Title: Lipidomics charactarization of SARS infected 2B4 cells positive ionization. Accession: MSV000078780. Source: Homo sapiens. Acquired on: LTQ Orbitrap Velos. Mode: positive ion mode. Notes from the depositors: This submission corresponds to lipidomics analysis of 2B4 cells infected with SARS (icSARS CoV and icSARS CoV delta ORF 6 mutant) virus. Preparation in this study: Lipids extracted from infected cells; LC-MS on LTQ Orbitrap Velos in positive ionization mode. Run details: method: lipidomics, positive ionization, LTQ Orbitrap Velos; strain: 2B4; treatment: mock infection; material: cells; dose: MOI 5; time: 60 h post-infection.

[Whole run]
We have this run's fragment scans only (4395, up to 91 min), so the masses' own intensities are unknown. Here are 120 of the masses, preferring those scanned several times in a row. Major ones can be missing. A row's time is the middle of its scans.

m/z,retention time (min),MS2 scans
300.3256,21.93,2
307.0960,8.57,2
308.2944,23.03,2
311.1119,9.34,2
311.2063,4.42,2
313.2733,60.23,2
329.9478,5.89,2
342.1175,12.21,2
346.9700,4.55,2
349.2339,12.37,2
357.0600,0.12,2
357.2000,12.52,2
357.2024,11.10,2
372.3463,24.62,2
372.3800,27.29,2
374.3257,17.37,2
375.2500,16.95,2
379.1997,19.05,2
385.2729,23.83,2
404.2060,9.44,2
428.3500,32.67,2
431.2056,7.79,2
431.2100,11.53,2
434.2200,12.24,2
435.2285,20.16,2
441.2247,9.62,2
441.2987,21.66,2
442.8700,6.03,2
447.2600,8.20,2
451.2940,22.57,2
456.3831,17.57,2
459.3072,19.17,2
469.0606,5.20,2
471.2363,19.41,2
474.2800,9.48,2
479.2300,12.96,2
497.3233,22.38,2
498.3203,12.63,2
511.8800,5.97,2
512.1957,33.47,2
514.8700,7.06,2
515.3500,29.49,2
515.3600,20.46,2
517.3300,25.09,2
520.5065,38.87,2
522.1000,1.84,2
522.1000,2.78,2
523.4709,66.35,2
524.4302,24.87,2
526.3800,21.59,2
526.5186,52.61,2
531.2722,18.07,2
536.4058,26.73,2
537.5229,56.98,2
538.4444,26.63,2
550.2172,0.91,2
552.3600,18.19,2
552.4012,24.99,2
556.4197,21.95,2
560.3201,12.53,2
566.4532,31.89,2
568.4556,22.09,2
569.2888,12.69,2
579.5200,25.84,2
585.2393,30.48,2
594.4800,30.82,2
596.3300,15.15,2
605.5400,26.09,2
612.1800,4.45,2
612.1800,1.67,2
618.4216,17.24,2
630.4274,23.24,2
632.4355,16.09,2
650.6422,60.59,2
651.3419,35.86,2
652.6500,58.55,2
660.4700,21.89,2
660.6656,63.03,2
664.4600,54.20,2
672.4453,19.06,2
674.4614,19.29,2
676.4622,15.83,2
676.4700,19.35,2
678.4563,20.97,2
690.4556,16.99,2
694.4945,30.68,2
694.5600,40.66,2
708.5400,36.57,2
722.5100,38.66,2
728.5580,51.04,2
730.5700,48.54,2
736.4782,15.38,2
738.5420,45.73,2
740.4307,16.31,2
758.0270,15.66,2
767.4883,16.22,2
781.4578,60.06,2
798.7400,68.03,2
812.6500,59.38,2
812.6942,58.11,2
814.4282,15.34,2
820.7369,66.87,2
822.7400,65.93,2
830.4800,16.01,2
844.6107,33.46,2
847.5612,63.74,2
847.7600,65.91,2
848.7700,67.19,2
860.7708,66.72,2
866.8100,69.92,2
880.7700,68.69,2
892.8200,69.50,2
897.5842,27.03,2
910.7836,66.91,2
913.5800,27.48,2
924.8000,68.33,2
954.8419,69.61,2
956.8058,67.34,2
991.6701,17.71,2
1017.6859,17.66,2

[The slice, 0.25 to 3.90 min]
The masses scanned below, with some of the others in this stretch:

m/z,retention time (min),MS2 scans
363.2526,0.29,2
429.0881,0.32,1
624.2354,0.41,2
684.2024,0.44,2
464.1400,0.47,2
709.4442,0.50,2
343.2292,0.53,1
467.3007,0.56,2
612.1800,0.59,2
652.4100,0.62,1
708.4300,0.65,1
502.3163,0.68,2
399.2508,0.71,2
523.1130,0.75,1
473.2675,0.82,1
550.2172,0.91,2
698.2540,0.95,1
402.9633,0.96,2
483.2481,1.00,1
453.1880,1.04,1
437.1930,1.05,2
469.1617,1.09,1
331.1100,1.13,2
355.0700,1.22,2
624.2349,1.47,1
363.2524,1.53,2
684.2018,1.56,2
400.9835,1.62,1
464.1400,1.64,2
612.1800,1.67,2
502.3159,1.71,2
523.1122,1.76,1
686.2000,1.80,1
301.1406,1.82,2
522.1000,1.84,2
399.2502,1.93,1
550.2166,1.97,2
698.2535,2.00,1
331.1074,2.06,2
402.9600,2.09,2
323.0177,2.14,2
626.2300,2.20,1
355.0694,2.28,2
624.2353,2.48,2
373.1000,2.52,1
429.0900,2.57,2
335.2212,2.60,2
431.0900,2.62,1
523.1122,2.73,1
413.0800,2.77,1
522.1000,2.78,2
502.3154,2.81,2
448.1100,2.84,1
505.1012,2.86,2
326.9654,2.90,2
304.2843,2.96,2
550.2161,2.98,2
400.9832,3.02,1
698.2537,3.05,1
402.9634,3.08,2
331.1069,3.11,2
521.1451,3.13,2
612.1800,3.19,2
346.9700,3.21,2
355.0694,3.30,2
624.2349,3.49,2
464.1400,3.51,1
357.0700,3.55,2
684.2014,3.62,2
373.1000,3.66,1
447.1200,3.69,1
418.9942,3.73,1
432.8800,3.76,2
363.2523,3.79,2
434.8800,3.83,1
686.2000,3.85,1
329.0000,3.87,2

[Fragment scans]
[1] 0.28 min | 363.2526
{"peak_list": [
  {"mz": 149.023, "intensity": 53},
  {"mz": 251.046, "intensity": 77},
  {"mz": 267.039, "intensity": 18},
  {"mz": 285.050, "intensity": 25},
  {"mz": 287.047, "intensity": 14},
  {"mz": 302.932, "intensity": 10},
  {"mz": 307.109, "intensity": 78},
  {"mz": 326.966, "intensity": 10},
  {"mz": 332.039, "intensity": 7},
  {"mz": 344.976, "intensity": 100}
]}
Tentative composition C22H35O4+. Much of the strong signal is not assigned to this ion.

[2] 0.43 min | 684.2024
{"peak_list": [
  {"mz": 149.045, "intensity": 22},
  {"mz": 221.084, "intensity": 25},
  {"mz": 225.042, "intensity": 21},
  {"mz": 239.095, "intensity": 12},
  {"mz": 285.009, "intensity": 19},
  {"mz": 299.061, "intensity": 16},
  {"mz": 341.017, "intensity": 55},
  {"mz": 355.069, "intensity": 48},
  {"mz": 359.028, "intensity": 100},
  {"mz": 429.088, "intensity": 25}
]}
Reads as siloxane background ion. (p = 0.95)

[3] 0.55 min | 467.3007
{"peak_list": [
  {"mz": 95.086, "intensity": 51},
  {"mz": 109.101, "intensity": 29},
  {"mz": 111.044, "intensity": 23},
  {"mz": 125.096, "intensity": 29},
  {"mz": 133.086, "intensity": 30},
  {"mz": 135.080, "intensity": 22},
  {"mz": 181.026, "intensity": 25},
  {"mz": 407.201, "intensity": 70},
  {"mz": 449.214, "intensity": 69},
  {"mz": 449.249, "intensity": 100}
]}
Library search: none. Formula: undetermined. By mass alone: 135.080 C9H11O+, 111.044 C6H7O2+, 109.101 C8H13+, 95.086 C7H11+.

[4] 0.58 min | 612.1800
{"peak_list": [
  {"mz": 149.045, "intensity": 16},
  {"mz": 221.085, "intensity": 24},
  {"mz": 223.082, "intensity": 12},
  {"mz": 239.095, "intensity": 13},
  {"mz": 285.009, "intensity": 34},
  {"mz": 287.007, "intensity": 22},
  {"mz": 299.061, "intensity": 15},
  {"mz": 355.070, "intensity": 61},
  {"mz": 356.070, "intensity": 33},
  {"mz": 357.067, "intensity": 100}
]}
Reads as siloxane background ion. A better scan would help confirm this. (p = 0.83)

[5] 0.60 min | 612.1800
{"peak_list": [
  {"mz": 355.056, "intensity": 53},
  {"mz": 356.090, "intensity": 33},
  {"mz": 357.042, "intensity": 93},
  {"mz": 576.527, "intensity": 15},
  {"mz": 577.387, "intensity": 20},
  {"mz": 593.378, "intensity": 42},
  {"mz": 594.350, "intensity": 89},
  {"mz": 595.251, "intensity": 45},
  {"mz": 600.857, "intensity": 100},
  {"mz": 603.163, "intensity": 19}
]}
Reads as siloxane background ion. A better scan would help confirm this. (p = 0.77)

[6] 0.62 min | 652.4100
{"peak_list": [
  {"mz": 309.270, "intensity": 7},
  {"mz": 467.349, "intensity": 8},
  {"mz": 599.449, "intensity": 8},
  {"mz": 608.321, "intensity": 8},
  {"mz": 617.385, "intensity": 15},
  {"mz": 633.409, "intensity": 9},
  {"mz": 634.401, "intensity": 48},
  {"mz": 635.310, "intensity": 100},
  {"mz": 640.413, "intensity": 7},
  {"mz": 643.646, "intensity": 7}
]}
Tentative composition C28H62NO15+. A better scan would help confirm this. Much of the strong signal is not assigned to this ion.

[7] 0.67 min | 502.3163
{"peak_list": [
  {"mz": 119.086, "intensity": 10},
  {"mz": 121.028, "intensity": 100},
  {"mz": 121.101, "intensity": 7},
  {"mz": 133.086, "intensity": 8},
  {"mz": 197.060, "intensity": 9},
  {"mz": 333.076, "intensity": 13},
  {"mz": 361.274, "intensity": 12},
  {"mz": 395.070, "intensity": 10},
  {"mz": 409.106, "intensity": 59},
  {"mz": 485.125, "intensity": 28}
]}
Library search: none. Formula: undetermined. By mass alone: 133.086 C6H13O3+, 121.101 C9H13+, 119.086 C9H11+.

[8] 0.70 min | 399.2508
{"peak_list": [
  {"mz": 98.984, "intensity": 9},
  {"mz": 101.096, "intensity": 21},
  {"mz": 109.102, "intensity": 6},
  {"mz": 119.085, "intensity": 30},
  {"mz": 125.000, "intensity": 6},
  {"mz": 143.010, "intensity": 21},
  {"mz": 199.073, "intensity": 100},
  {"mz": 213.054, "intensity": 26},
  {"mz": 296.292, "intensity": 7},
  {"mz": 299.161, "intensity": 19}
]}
Peaks explained: 299.161 C12H28O6P+, 199.073 C6H16O5P+, 143.010 C2H8O5P+, 119.085 C9H11+, 101.096 C6H13O+, 98.984 H4O4P+. Tentatively Tri(butoxyethyl)phosphate, CCCCOCCOP(=O)(OCCOCCCC)OCCOCCCC (C18H39O7P, [M+H]+). (p = 0.62).
Ranked candidates for C18H39O7P [M+H]+:
62% Tri(butoxyethyl)phosphate, CCCCOCCOP(=O)(OCCOCCCC)OCCOCCCC
5% tris[1-(2-methylpropoxy)ethyl] phosphate, CC(C)COC(C)OP(=O)(OC(C)OCC(C)C)OC(C)OCC(C)C
3% tris[2-(2-methylpropoxy)ethyl] phosphate, CC(C)COCCOP(=O)(OCCOCC(C)C)OCCOCC(C)C
30% other

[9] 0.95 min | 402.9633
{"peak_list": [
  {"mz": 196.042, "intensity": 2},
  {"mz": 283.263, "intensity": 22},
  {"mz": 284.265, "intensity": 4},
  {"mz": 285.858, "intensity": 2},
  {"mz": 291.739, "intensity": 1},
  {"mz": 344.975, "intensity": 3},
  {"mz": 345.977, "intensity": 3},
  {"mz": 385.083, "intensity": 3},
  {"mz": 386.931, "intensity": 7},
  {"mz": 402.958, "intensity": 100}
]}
Reads as inorganic or metal-containing ion. A better scan would help confirm this. (p = 0.78)

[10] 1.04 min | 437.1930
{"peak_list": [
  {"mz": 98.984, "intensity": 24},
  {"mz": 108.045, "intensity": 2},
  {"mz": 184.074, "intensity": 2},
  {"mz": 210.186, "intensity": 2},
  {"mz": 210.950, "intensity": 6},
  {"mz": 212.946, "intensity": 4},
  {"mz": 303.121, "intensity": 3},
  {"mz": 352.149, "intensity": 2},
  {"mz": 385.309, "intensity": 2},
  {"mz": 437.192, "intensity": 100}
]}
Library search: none. Formula: undetermined. By mass alone: 108.045 C6H6NO+.

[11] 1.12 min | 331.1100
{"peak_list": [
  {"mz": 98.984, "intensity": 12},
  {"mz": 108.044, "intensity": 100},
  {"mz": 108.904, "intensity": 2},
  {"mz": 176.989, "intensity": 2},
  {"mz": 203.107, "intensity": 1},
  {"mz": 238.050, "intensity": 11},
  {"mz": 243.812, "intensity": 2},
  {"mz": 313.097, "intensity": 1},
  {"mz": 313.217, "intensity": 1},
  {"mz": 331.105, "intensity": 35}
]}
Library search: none. Ranked ion formulas (unconfirmed): C17H19N2O3S+, score 0.61. If right, neutral C17H18N2O3S, [M+H]+. By mass alone: 108.044 C6H6NO+.

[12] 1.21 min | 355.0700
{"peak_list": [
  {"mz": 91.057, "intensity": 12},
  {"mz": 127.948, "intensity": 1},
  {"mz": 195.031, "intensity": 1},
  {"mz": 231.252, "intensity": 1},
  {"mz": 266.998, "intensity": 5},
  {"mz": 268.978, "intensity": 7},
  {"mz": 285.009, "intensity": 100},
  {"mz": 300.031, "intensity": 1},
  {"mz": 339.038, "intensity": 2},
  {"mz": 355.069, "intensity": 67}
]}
Reads as siloxane background ion. (p = 0.95)

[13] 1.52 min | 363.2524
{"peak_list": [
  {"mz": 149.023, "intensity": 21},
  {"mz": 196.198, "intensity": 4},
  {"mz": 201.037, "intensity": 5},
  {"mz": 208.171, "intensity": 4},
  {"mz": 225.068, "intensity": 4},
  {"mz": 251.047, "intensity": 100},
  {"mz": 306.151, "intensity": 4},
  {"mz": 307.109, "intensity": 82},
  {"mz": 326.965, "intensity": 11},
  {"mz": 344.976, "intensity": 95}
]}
Tentative composition C22H35O4+. Much of the strong signal is not assigned to this ion.

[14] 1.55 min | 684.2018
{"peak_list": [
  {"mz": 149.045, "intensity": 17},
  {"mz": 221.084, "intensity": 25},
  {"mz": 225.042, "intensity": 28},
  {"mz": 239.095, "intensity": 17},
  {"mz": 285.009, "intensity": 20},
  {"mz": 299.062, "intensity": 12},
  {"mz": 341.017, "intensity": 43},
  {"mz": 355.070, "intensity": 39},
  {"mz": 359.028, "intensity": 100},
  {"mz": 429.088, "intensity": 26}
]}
Reads as siloxane background ion. (p = 0.95)

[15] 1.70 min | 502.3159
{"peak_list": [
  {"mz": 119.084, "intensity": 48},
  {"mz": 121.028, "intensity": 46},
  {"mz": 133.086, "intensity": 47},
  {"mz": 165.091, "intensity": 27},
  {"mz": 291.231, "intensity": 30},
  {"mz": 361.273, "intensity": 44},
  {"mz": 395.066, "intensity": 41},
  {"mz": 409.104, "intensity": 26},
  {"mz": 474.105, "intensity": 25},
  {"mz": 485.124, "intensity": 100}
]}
Tentative composition C29H44NO6+. A better scan would help confirm this.

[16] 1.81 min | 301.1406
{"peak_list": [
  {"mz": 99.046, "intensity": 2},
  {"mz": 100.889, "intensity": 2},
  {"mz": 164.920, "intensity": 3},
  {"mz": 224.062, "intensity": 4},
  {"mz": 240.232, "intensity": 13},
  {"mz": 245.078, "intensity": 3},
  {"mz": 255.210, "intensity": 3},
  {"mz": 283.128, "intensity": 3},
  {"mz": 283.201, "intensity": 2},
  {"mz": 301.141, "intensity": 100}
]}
Tentative composition C16H22NaO4+.

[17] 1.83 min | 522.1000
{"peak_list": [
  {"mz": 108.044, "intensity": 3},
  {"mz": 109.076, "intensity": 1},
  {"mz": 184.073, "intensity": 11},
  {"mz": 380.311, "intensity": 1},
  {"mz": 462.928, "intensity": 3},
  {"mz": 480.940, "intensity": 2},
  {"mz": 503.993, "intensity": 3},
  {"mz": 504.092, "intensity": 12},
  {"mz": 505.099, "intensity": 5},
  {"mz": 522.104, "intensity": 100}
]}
Peaks explained: 504.092 C19H15FN7O9+, 108.044 C6H6NO+. Formula only (level 4): ion C19H17FN7O10+; adduct uncertain.

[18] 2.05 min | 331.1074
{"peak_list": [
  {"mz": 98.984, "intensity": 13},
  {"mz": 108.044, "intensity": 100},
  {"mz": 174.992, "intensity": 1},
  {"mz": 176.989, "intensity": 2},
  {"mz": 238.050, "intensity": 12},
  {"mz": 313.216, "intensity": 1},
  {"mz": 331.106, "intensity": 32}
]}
Assigned product ions: 238.050 C14H8NO3+, 108.044 C6H6NO+. C20H15N2O3+; most likely C20H14N2O3 as [M+H]+. No structure assigned. (p = 0.92)

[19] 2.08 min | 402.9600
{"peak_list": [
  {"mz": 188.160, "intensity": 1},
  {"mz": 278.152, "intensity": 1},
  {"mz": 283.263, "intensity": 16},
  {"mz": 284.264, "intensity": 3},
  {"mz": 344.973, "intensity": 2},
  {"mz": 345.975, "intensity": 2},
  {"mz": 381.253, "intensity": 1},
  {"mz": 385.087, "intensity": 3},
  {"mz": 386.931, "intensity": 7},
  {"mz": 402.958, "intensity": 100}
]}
Reads as inorganic or metal-containing ion. A better scan would help confirm this. (p = 0.75)

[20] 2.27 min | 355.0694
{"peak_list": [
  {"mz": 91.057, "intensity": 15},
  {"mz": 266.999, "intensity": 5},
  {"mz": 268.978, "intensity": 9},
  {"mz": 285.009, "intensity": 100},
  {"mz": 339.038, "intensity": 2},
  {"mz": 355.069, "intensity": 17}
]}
Reads as siloxane background ion. (p = 0.95)

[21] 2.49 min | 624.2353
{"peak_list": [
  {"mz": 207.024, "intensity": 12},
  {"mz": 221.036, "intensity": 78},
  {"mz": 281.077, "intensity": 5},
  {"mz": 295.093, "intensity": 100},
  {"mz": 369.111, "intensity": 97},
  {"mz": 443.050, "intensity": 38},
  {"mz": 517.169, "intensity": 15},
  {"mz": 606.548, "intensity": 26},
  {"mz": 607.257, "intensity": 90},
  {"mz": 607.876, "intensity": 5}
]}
Reads as siloxane background ion. A better scan would help confirm this. (p = 0.93)

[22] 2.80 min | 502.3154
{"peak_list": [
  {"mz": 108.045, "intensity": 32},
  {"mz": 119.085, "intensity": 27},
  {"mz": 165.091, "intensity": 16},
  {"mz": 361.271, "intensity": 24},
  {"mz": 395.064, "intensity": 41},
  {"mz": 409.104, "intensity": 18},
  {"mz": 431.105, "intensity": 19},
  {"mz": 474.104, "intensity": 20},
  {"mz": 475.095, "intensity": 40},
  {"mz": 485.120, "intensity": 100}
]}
Tentative composition C29H44NO6+. A better scan would help confirm this.

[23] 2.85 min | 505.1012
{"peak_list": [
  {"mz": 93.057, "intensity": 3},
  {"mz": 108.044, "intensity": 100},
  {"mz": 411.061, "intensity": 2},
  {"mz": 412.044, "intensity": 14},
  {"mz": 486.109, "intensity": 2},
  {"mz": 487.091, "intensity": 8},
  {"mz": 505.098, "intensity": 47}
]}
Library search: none. Ranked ion formulas (unconfirmed): C29H17N2O7+, score 0.12.

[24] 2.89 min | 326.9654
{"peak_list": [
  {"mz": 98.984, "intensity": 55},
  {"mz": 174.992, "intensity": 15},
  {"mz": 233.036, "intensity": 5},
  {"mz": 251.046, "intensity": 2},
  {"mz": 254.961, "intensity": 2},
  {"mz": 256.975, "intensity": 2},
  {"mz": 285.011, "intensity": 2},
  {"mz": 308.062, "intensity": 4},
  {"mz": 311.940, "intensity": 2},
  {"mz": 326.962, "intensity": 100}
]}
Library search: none. Formula: undetermined.

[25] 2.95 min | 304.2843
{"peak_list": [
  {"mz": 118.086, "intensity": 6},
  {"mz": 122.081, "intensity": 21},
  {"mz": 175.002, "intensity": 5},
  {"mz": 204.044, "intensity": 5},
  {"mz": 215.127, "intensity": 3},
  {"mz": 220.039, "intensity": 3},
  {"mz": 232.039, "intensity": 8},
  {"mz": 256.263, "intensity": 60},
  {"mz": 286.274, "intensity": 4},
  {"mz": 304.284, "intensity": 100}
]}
Assigned product ions: 256.263 C16H34NO+, 122.081 C4H12NO3+, 118.086 C5H12NO2+. [M+H]+ of C17H37NO3; a weak lead is N,N-bis(2-hydroxyethyl)tridecan-1-amine oxide, CCCCCCCCCCCCC[N+]([O-])(CCO)CCO or something close to it. (p = 0.66)

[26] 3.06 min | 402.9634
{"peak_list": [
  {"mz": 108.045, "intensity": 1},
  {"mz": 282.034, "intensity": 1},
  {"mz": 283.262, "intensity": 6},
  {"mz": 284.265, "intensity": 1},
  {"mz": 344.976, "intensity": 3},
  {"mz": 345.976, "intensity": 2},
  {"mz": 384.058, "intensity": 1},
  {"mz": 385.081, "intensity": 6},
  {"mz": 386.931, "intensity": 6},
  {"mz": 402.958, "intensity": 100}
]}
Reads as inorganic or metal-containing ion. A better scan would help confirm this. (p = 0.72)

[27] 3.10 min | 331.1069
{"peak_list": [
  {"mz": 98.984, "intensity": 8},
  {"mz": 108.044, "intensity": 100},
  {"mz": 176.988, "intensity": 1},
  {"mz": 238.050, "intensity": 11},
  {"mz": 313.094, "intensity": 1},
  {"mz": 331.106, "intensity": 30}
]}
Assigned product ions: 238.050 C14H8NO3+, 108.044 C6H6NO+. C20H15N2O3+; most likely C20H14N2O3 as [M+H]+. No structure assigned. (p = 0.92)

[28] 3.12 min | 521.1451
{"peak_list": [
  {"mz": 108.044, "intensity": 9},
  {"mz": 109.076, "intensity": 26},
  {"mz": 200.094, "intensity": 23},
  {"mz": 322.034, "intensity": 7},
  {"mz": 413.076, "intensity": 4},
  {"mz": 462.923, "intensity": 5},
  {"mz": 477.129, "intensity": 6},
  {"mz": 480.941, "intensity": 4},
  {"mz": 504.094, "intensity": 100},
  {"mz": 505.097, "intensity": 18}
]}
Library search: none. Formula: undetermined. By mass alone: 109.076 C6H9N2+, 108.044 C6H6NO+.

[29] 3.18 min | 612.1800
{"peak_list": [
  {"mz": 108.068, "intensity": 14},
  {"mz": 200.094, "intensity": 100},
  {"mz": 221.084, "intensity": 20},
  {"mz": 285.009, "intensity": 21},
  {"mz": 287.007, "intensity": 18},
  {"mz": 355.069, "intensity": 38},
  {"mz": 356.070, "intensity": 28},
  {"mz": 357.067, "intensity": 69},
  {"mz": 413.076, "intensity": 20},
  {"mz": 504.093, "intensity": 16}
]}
Reads as siloxane background ion. A better scan would help confirm this. (p = 0.79)

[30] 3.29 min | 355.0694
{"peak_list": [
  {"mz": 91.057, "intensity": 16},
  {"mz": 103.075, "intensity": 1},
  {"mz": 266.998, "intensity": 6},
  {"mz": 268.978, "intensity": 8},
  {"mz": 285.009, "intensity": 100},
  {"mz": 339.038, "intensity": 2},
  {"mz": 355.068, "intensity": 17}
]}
Reads as siloxane background ion. (p = 0.95)

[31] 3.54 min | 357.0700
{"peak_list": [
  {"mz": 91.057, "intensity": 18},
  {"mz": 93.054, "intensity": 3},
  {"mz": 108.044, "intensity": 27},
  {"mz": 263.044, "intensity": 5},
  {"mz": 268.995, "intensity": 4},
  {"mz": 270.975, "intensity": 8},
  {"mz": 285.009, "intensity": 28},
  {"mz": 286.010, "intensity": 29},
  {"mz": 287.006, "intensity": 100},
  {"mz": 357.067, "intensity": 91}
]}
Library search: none. Ranked ion formulas (unconfirmed): C18H14FN2O3S+, score 0.09.

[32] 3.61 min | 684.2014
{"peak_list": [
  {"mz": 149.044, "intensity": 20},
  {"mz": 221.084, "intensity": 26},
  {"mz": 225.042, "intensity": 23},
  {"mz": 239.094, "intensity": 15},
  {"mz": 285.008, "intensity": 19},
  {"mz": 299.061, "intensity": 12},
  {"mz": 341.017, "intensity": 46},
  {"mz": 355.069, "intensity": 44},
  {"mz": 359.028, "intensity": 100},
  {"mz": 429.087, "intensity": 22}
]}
Reads as siloxane background ion. (p = 0.95)

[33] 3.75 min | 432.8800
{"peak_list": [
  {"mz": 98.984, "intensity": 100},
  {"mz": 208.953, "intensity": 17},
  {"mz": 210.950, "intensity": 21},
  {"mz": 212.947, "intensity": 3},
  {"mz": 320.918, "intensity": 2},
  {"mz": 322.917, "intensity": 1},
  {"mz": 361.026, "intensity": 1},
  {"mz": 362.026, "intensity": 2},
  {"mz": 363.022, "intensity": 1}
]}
Reads as inorganic or metal-containing ion. (p = 0.80)

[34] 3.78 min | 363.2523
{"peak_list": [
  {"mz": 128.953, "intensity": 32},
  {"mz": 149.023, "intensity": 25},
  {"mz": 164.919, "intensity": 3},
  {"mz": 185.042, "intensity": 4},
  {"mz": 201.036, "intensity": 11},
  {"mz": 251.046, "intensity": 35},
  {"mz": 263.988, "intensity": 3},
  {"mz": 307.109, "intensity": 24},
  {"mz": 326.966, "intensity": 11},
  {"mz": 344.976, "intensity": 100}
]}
Tentative composition C22H35O4+. Much of the strong signal is not assigned to this ion.

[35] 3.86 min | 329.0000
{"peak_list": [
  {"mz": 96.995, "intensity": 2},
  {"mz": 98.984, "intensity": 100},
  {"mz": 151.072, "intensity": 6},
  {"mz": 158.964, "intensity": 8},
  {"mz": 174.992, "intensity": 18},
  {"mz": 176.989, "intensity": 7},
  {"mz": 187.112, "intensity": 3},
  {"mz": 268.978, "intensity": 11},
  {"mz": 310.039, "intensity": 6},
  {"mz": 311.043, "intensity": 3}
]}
Fragments: 176.989 C6H6KN2S+, 98.984 C2H4KO2+. Tentative composition C10H14KN2O4S2+. (p = 0.50).
Ranked candidates for C10H14N2O4S2 [M+K]+:
42% sultiame, NS(=O)(=O)c1ccc(N2CCCCS2(=O)=O)cc1
58% other

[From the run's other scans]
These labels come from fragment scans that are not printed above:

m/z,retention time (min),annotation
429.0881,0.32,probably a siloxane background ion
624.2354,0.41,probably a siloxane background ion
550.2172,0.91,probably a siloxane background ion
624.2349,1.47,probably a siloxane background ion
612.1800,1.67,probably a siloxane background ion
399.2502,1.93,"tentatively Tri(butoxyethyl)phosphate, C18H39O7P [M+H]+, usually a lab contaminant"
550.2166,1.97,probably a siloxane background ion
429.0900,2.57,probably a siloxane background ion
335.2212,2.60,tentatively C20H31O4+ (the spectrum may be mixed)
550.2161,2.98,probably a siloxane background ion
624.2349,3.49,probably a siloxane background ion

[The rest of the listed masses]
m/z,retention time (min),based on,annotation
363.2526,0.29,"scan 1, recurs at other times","tentatively C22H35O4+ (the spectrum may be mixed) (perhaps background, or a peak's tail)"
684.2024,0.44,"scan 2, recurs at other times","probably a siloxane background ion (perhaps background, or a peak's tail)"
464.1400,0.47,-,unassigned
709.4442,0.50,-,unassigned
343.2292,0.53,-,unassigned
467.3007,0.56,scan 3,unassigned
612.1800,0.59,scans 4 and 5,probably a siloxane background ion
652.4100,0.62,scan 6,tentatively C28H62NO15+ (the spectrum may be mixed)
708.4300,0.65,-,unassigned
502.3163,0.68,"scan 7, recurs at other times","unassigned (perhaps background, or a peak's tail)"
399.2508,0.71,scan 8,"tentatively Tri(butoxyethyl)phosphate, C18H39O7P [M+H]+, usually a lab contaminant"
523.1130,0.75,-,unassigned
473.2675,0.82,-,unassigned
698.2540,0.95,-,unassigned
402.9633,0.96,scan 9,probably an inorganic or metal-containing ion
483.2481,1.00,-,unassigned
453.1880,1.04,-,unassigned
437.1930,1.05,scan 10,unassigned
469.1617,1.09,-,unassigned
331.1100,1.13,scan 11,unassigned
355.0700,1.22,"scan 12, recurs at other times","probably a siloxane background ion (perhaps background, or a peak's tail)"
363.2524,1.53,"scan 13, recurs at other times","tentatively C22H35O4+ (the spectrum may be mixed) (perhaps background, or a peak's tail)"
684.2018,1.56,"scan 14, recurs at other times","probably a siloxane background ion (perhaps background, or a peak's tail)"
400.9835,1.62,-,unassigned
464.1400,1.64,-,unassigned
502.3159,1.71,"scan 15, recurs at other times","tentatively C29H44NO6+ (perhaps background, or a peak's tail)"
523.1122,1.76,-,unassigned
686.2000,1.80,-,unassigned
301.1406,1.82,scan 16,tentatively C16H22NaO4+
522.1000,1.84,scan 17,C19H17FN7O10+
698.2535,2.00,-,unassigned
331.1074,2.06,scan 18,probably C20H14N2O3 [M+H]+
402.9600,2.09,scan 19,probably an inorganic or metal-containing ion
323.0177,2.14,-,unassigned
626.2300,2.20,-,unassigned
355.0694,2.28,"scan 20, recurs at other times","probably a siloxane background ion (perhaps background, or a peak's tail)"
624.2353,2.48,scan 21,probably a siloxane background ion
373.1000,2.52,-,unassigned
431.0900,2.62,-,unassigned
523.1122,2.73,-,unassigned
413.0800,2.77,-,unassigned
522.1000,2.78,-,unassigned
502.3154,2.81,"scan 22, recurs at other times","tentatively C29H44NO6+ (perhaps background, or a peak's tail)"
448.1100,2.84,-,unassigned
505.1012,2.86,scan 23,unassigned
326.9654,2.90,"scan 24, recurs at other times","unassigned (perhaps background, or a peak's tail)"
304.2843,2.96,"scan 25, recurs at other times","tentatively N,N-bis(2-hydroxyethyl)tridecan-1-amine oxide or an isomer, C17H37NO3 [M+H]+, usually a lab contaminant (perhaps background, or a peak's tail)"
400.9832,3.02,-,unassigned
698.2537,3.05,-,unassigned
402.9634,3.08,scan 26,probably an inorganic or metal-containing ion
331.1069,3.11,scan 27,probably C20H14N2O3 [M+H]+
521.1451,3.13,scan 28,unassigned
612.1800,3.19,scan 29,probably a siloxane background ion
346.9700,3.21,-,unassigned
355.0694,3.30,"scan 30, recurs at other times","probably a siloxane background ion (perhaps background, or a peak's tail)"
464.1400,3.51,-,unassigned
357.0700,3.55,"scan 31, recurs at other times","unassigned (perhaps background, or a peak's tail)"
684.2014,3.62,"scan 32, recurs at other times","probably a siloxane background ion (perhaps background, or a peak's tail)"
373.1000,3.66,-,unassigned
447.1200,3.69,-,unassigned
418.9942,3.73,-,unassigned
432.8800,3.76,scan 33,probably an inorganic or metal-containing ion
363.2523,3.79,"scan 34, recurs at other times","tentatively C22H35O4+ (the spectrum may be mixed) (perhaps background, or a peak's tail)"
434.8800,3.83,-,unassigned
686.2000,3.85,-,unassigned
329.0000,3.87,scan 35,tentatively C10H14KN2O4S2+